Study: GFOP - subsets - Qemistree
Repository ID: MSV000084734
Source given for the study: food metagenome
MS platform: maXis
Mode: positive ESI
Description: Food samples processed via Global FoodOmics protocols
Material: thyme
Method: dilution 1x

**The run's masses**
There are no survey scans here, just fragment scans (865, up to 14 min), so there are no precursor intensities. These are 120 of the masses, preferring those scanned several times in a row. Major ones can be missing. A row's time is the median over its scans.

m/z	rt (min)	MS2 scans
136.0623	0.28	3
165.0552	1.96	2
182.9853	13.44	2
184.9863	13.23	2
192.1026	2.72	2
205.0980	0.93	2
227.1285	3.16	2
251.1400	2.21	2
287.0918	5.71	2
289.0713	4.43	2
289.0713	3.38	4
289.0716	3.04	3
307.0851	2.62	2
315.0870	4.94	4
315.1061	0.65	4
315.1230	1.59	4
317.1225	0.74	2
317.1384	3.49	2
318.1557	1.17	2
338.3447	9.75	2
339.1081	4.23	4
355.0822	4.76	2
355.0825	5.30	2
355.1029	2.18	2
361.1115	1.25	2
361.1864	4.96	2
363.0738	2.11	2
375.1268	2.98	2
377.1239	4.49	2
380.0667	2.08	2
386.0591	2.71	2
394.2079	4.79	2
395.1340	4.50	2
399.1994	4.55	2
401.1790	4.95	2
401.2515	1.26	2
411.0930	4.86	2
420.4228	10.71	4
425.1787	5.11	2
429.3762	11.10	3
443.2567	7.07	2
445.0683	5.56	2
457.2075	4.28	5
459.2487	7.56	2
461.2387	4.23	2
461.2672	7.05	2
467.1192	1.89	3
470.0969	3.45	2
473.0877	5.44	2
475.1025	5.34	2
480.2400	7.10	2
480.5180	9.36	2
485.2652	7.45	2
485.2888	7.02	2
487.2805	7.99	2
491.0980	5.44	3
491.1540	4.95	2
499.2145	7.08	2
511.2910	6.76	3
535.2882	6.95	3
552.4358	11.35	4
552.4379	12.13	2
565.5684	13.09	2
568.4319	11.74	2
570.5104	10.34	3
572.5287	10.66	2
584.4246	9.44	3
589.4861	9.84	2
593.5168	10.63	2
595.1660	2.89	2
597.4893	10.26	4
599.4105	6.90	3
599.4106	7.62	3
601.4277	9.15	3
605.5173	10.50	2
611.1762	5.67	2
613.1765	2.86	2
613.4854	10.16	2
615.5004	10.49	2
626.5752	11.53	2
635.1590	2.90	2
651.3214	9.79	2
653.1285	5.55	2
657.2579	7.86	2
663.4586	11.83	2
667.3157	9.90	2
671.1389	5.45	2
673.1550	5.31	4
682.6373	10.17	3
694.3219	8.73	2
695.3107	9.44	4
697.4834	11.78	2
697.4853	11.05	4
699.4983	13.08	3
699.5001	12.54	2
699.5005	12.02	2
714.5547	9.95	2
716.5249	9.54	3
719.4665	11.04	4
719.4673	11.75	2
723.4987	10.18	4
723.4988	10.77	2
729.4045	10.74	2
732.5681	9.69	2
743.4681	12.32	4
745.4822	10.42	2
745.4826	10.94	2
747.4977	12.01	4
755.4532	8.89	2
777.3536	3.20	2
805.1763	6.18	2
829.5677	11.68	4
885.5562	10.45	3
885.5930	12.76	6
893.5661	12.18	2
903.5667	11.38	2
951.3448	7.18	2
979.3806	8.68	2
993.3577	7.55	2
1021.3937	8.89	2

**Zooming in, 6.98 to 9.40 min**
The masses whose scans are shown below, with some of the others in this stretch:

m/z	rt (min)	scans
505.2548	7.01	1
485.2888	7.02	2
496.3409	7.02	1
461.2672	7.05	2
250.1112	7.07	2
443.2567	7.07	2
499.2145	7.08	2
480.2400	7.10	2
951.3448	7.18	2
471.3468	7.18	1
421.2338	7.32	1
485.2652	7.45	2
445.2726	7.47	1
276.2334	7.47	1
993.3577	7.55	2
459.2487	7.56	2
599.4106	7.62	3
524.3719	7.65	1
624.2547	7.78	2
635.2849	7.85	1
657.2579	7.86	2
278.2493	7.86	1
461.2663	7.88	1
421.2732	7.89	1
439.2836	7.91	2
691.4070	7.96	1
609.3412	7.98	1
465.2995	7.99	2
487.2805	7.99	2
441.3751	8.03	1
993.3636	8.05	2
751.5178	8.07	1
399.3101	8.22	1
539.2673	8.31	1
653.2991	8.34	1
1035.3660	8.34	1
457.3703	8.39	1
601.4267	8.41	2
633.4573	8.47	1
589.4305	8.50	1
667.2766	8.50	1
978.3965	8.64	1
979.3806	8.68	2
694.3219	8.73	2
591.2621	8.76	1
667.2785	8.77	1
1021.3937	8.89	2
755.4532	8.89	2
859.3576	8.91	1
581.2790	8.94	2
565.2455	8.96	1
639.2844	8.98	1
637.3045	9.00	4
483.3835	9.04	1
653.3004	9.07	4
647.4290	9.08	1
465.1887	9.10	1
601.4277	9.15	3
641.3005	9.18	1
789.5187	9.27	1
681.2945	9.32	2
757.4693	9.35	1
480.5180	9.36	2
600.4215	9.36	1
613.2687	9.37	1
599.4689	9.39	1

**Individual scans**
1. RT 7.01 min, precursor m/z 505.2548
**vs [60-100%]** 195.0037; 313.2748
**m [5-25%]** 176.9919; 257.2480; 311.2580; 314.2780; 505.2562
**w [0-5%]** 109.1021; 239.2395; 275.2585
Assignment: Ion C22H43NaO9P+, likely [M+Na]+ of C22H43O9P; structure open. Confidence 0.98. Likely class: Glycerophospholipids.
Peaks: 109.1021: C8H13+; 195.0037: C3H9NaO6P+; 239.2395: C16H31O+; 257.2480: C16H33O2+; 313.2748: C19H37O3+; 505.2562: C22H43NaO9P+ (precursor)

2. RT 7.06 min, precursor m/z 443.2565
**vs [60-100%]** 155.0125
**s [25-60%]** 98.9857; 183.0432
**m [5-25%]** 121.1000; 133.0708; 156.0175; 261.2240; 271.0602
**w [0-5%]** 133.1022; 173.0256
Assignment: Composition C23H40O6P+; not identified further. This ion alone may not settle the call. Confidence 0.96.
Peaks: 183.0432: C5H12O5P+; 261.2240: C18H29O+

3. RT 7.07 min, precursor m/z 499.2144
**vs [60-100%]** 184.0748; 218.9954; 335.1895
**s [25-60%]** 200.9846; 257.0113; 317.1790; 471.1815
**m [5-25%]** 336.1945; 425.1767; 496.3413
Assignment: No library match. Formula: undetermined.

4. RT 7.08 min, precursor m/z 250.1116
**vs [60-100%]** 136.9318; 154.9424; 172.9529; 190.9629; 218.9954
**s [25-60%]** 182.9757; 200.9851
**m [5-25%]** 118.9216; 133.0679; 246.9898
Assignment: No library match. Formula: undetermined.

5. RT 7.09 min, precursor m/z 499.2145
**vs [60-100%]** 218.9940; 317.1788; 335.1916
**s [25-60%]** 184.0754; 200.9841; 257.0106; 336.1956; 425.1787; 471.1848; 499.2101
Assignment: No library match. Formula: undetermined. Neutral losses: C2H4 to 471.1848.

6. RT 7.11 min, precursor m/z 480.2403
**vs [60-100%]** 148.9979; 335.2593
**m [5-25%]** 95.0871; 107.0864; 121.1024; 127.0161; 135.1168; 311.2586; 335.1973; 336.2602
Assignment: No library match. Formula: undetermined. By mass alone: 135.1168 C10H15+, 121.1024 C9H13+, 107.0864 C8H11+.

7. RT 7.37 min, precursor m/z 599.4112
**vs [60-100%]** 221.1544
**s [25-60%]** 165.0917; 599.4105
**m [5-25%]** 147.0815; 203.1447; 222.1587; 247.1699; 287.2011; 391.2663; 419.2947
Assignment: Ion formula probably C40H55O4+. Confidence 0.76. Likely class: Prenol lipids.
Peaks: 147.0815: C10H11O+; 165.0917: C10H13O2+; 203.1447: C14H19O+; 221.1544: C14H21O2+; 247.1699: C16H23O2+; 287.2011: C19H27O2+; 391.2663: C27H35O2+; 419.2947: C29H39O2+; 599.4105: C40H55O4+ (precursor)

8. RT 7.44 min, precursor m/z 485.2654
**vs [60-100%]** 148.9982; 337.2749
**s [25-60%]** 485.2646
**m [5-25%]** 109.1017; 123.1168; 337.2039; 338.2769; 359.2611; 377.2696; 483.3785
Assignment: Tentatively CCCCCC=CCC=CCCCCCCCC(=O)OCC(O)COP(=O)(O)OCC or a related isomer (C23H43O7P, [M+Na]+). Confidence 0.52. Likely class: Glycerophospholipids.
Possible structures for C23H43O7P [M+Na]+ (probability): CCCCCC=CCC=CCCCCCCCC(=O)OCC(O)COP(=O)(O)OCC (0.35); CCCCCC=CCC=CCCCCCCCC(=O)OCC(O)COP(=O)(OC)OC (in silico) (0.07); not listed (0.58)
Peaks: 109.1017: C8H13+; 123.1168: C9H15+; 148.9982: C2H7NaO4P+; 337.2749: C21H37O3+; 485.2646: C23H43NaO7P+ (precursor)

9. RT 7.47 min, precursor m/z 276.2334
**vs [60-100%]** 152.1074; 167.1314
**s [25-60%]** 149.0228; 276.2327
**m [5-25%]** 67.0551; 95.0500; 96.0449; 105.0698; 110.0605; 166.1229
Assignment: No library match. Formula: undetermined. By mass alone: 105.0698 C8H9+, 95.0500 C6H7O+, 67.0551 C5H7+.

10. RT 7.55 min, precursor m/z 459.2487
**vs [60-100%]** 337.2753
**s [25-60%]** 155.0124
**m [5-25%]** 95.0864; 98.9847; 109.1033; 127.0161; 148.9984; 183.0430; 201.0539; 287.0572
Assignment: Ion formula probably C21H41NaO7P+. A better scan would help confirm this. Much of the strong signal is not assigned to this ion.

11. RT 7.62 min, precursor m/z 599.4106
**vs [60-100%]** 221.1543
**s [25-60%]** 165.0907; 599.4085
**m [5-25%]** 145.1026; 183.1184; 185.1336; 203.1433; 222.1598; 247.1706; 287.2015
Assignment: Ion formula probably C40H55O4+. Confidence 0.76.
Peaks: 145.1026: C11H13+; 165.0907: C10H13O2+; 183.1184: C14H15+; 185.1336: C14H17+; 203.1433: C14H19O+; 221.1543: C14H21O2+; 247.1706: C16H23O2+; 287.2015: C19H27O2+; 599.4085: C40H55O4+ (precursor)

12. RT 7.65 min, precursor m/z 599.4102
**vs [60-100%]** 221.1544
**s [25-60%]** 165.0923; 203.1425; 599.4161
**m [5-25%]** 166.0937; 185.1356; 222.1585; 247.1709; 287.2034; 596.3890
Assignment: Ion formula probably C40H55O4+. Confidence 0.76. Likely class: Prenol lipids.
Peaks: 165.0923: C10H13O2+; 221.1544: C14H21O2+; 247.1709: C16H23O2+; 287.2034: C19H27O2+; 599.4161: C40H55O4+ (precursor)

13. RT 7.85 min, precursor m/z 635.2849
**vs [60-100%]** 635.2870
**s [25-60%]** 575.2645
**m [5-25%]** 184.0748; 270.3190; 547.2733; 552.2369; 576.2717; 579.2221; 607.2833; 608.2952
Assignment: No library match. Formula: undetermined. Neutral losses: C4H8 to 579.2221, C2H4O2 to 575.2645.

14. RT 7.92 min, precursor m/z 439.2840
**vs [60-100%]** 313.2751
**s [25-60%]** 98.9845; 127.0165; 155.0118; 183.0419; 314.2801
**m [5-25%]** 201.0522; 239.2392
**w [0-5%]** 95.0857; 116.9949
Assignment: Tentatively CCCCCCCCCCCCCCCC(=O)OCC(O)COP(=O)(O)OCC or a related isomer (C21H43O7P, [M+H]+). Confidence 0.69. Likely class: Glycerophospholipids.
Peaks: 98.9845: H4O4P+; 127.0165: C2H8O4P+; 155.0118: C3H8O5P+; 183.0419: C5H12O5P+; 201.0522: C5H14O6P+; 239.2392: C16H31O+; 313.2751: C19H37O3+

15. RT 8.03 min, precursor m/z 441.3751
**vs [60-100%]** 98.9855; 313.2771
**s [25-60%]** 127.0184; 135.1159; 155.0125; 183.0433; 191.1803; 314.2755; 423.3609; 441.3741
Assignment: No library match. Formula: undetermined.

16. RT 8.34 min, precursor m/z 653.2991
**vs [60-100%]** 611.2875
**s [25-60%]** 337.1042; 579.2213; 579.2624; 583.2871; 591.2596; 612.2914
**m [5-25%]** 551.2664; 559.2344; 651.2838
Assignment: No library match. Candidate ion formulas, none certain: C29H50O14P+ 0.19. Neutral losses: C2H2O to 611.2875.

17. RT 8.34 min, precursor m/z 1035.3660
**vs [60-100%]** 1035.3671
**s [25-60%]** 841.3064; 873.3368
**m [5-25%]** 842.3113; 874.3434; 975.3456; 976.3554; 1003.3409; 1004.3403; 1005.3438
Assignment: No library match. Formula: undetermined. Neutral losses: CH4O to 1003.3409, C2H4O2 to 975.3456.

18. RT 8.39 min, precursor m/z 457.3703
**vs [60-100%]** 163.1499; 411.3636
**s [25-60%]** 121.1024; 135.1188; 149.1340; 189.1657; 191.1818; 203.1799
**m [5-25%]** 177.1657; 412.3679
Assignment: Ion C30H49O3+, likely [M+H]+ of C30H48O3; structure open. Confidence 0.94. Likely class: Prenol lipids.
Peaks: 121.1024: C9H13+; 149.1340: C11H17+; 189.1657: C14H21+; 203.1799: C15H23+; 411.3636: C29H47O+ (CH2O2 lost)

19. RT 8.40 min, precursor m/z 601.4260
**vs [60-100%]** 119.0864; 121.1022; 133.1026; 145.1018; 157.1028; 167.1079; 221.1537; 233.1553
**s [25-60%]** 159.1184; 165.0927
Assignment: Composition C40H57O4+; not identified further. Confidence 1.00. Likely class: Prenol lipids.
Peaks: 119.0864: C9H11+; 121.1022: C9H13+; 133.1026: C10H13+; 145.1018: C11H13+; 157.1028: C12H13+; 159.1184: C12H15+; 165.0927: C10H13O2+; 167.1079: C10H15O2+; 221.1537: C14H21O2+; 233.1553: C15H21O2+

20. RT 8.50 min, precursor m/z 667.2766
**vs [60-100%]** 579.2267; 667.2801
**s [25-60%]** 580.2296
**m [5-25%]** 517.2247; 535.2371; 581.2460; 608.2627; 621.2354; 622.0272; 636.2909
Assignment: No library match. Formula: undetermined. Neutral losses: C2H6O to 621.2354, C5H8O4 to 535.2371.

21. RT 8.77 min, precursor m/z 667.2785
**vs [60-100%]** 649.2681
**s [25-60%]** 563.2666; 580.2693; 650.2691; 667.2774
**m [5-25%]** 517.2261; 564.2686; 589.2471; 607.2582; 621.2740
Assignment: Ion C37H39N4O8+, likely [M+H]+ of C37H38N4O8; structure open. Confidence 0.96. Likely class: Tetrapyrroles and derivatives.
Possible structures for C37H38N4O8 [M+H]+ (probability): C=CC1=C(C)C2=NC1=CC1=NC(=C(CC)C1=CO)C=C1N=C3C(=C1C)C(=O)OC(O)(C(=O)OC)C3=C1NC(=C2)C(C)C1CCC(=O)OCC (0.13); not listed (0.87)
Peaks: 589.2471: C35H33N4O5+ (C2H6O3 lost); 607.2582: C35H35N4O6+ (C2H4O2 lost); 621.2740: C36H37N4O6+ (CH2O2 lost); 649.2681: C37H37N4O7+ (H2O lost); 667.2774: C37H39N4O8+ (precursor)

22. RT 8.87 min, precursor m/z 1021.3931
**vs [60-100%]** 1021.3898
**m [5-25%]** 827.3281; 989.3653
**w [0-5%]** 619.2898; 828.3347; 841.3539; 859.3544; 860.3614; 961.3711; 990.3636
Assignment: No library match. Formula: undetermined. Neutral losses: CH4O to 989.3653, C2H4O2 to 961.3711.

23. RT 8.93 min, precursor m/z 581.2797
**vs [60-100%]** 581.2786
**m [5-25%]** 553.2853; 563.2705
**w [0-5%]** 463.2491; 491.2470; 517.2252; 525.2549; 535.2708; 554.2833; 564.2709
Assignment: Ion C34H37N4O5+, likely [M+H]+ of C34H36N4O5; structure open. Confidence 0.80.
Possible structures for C34H36N4O5 [M+H]+ (probability): C=CC1=C(C)c2cc3nc(c4c5[nH]c(cc6[nH]c(cc1n2)C(C)C6CC)c(C)c5C(=O)OC4=O)C(CCC(=O)OC)C3C (0.04); CCC1=C(C=O)c2cc3[nH]c(c(C)c4nc(c5c6[nH]c(cc1n2)c(C)c6C(O)=C5)C(CCC(=O)O)C4C)c(C)c3C(C)O (0.04); C=Cc1c2[nH]c(c1C)C=C1NC(=C3CC(=O)OC(=O)c4c3[nH]c(c4C)C=c3[nH]c(c(C)c3CC)=C2)C(CCC(=O)O)C1C (0.04); not listed (0.88)
Peaks: 491.2470: C31H31N4O2+ (C3H6O3 lost); 517.2252: C32H29N4O3+; 525.2549: C31H33N4O4+ (C3H4O lost); 535.2708: C33H35N4O3+ (CH2O2 lost); 553.2853: C33H37N4O4+ (CO lost); 563.2705: C34H35N4O4+ (H2O lost); 581.2786: C34H37N4O5+ (precursor)

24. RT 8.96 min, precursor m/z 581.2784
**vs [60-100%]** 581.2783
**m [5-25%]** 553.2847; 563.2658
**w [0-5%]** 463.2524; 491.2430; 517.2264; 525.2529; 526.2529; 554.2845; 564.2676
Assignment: Ion C34H37N4O5+, likely [M+H]+ of C34H36N4O5; structure open. Confidence 0.78. Likely class: Tetrapyrroles and derivatives.
Possible structures for C34H36N4O5 [M+H]+ (probability): C=CC1=C(C)c2cc3nc(c4c5[nH]c(cc6[nH]c(cc1n2)C(C)C6CC)c(C)c5C(=O)OC4=O)C(CCC(=O)OC)C3C (0.04); CCC1=C(C=O)c2cc3[nH]c(c(C)c4nc(c5c6[nH]c(cc1n2)c(C)c6C(O)=C5)C(CCC(=O)O)C4C)c(C)c3C(C)O (0.04); C=Cc1c2[nH]c(c1C)C=C1NC(=C3CC(=O)OC(=O)c4c3[nH]c(c4C)C=c3[nH]c(c(C)c3CC)=C2)C(CCC(=O)O)C1C (0.04); not listed (0.88)
Peaks: 491.2430: C28H33N3O5+•; 517.2264: C32H29N4O3+; 525.2529: C31H33N4O4+ (C3H4O lost); 553.2847: C33H37N4O4+ (CO lost); 563.2658: C34H35N4O4+ (H2O lost); 581.2783: C34H37N4O5+ (precursor)

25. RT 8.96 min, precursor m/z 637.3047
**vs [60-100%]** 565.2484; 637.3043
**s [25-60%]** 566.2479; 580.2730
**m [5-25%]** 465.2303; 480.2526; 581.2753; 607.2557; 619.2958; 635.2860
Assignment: Ion formula probably C37H41N4O6+. Confidence 0.89. Likely class: Tetrapyrroles and derivatives. A better scan would help confirm this.
Peaks: 565.2484: C33H33N4O5+ (C4H8O lost); 566.2479: C37H32N3O3+; 580.2730: C36H38NO6+ (CH3N3 lost); 607.2557: C35H35N4O6+ (C2H6 lost); 619.2958: C37H39N4O5+ (H2O lost); 637.3043: C37H41N4O6+ (precursor)

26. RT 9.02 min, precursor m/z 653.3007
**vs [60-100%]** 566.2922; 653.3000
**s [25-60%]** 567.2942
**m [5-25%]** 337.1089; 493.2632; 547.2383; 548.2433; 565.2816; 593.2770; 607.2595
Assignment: Ion formula probably C37H41N4O7+. Confidence 0.69. Likely class: Tetrapyrroles and derivatives.
Peaks: 547.2383: C33H31N4O4+; 565.2816: C34H37N4O4+ (C3H4O3 lost); 566.2922: C36H40NO5+ (CHN3O2 lost); 593.2770: C35H37N4O5+ (C2H4O2 lost); 607.2595: C35H35N4O6+ (C2H6O lost); 653.3000: C37H41N4O7+ (precursor)

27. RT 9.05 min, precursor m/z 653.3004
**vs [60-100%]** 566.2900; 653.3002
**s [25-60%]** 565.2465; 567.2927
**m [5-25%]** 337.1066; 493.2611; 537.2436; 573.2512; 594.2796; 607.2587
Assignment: Ion formula probably C37H41N4O7+.

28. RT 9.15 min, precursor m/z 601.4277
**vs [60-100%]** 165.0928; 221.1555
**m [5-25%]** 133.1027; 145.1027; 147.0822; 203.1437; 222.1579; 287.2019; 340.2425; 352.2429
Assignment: Ion formula probably C40H57O4+. Confidence 0.79.
Peaks: 133.1027: C10H13+; 145.1027: C11H13+; 203.1437: C14H19O+; 221.1555: C14H21O2+; 287.2019: C19H27O2+; 340.2425: C23H32O2+•; 352.2429: C24H32O2+•

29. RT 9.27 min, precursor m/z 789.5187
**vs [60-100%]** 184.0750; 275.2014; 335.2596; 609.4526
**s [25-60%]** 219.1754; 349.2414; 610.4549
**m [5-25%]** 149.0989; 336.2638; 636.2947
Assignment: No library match. Formula: undetermined. Neutral losses: C6H12O6 to 609.4526.

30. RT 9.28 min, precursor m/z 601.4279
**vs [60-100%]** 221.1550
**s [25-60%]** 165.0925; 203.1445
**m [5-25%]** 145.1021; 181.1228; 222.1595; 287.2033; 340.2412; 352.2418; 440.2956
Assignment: Ion formula probably C40H57O4+. Confidence 0.79.
Peaks: 145.1021: C11H13+; 165.0925: C10H13O2+; 181.1228: C11H17O2+; 203.1445: C14H19O+; 221.1550: C14H21O2+; 287.2033: C19H27O2+; 340.2412: C23H32O2+•; 352.2418: C24H32O2+•; 440.2956: C28H40O4+•

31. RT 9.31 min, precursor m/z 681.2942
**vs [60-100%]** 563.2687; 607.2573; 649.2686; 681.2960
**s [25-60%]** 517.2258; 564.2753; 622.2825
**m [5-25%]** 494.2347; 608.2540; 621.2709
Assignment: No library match. Formula: undetermined. Neutral losses: CH4O to 649.2686, C2H4O2 to 621.2709.

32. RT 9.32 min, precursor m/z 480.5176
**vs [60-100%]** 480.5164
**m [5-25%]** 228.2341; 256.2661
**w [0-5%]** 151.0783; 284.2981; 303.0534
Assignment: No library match. Candidate ion formulas, none certain: C32H66NO+ 0.41.

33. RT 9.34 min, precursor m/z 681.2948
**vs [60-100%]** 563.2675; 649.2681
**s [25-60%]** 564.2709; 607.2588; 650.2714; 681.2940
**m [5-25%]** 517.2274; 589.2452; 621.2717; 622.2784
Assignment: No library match. Candidate ion formulas, none certain: C37H45O12+ 0.14. Neutral losses: CH4O to 649.2681, C2H4O2 to 621.2717.

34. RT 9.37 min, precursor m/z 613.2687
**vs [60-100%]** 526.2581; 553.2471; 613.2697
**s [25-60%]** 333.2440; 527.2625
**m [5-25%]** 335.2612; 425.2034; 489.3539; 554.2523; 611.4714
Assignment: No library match. Candidate ion formulas, none certain: C34H37N4O7+ 0.14. Neutral losses: C2H4O2 to 553.2471.

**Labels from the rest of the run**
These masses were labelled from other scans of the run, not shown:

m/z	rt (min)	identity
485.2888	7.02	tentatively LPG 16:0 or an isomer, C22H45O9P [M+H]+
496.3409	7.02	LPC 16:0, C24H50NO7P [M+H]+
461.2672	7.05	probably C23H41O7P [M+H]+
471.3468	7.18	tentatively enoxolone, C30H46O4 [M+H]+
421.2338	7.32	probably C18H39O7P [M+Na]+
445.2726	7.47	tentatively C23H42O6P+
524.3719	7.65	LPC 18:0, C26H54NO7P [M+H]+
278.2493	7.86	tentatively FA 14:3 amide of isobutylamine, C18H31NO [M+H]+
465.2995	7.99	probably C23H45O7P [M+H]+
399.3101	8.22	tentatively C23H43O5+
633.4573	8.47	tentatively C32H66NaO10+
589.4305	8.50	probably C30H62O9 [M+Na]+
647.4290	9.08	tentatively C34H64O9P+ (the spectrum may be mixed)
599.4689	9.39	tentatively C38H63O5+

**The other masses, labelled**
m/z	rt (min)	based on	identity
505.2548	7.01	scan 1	probably C22H43O9P [M+Na]+
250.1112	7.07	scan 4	unlabelled
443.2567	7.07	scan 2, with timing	probably [M+H-H2O]+ of the molecule that gives 461.2672 (C23H41O7P)
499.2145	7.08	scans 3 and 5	unlabelled
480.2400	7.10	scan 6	unlabelled
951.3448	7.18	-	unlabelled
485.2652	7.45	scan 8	tentatively CCCCCC=CCC=CCCCCCCCC(=O)OCC(O)COP(=O)(O)OCC or an isomer, C23H43O7P [M+Na]+
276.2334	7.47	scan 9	unlabelled
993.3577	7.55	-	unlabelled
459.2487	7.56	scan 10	tentatively C21H41NaO7P+ (the spectrum may be mixed)
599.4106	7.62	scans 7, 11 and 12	tentatively C40H55O4+
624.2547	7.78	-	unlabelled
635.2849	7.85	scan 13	unlabelled
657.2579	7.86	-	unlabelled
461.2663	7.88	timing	probably [M+Na]+ of the molecule that gives 439.2836 (tentatively CCCCCCCCCCCCCCCC(=O)OCC(O)COP(=O)(O)OCC or an isomer)
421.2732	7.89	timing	probably [M+H-H2O]+ of the molecule that gives 439.2836 (tentatively CCCCCCCCCCCCCCCC(=O)OCC(O)COP(=O)(O)OCC or an isomer)
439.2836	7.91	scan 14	tentatively CCCCCCCCCCCCCCCC(=O)OCC(O)COP(=O)(O)OCC or an isomer, C21H43O7P [M+H]+
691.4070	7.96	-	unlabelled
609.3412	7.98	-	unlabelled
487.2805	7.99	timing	probably [M+Na]+ of the molecule that gives 465.2995 (C23H45O7P)
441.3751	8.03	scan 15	unlabelled
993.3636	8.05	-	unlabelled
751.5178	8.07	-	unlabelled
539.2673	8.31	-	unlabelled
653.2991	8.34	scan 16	unlabelled
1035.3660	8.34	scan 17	unlabelled
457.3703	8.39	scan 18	probably C30H48O3 [M+H]+
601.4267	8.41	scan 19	C40H57O4+
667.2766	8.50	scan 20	unlabelled
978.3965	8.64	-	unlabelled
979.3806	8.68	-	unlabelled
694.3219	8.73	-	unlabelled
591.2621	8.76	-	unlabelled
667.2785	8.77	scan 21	probably C37H38N4O8 [M+H]+
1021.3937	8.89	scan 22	unlabelled
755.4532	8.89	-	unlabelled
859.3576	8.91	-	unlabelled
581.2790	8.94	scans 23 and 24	probably C34H36N4O5 [M+H]+
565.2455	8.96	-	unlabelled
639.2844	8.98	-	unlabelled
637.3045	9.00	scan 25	tentatively C37H41N4O6+
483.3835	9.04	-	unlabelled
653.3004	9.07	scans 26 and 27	tentatively C37H41N4O7+
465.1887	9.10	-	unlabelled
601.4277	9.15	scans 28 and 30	tentatively C40H57O4+
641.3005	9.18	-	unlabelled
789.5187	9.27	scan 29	unlabelled
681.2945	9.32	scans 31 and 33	unlabelled
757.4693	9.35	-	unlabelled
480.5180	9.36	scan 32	unlabelled
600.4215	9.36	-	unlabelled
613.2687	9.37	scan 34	unlabelled

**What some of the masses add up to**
- At 7.05 min, 2 masses probably come from one molecule, C23H41O7P: 461.2672 [M+H]+ and 443.2567 [M+H-H2O]+.
- At 7.91 min, 3 masses probably come from one molecule, tentatively CCCCCCCCCCCCCCCC(=O)OCC(O)COP(=O)(O)OCC or an isomer (C21H43O7P): 439.2836 [M+H]+, 461.2663 [M+Na]+ and 421.2732 [M+H-H2O]+.
- At 7.99 min, 2 masses probably come from one molecule, C23H45O7P: 465.2995 [M+H]+ and 487.2805 [M+Na]+.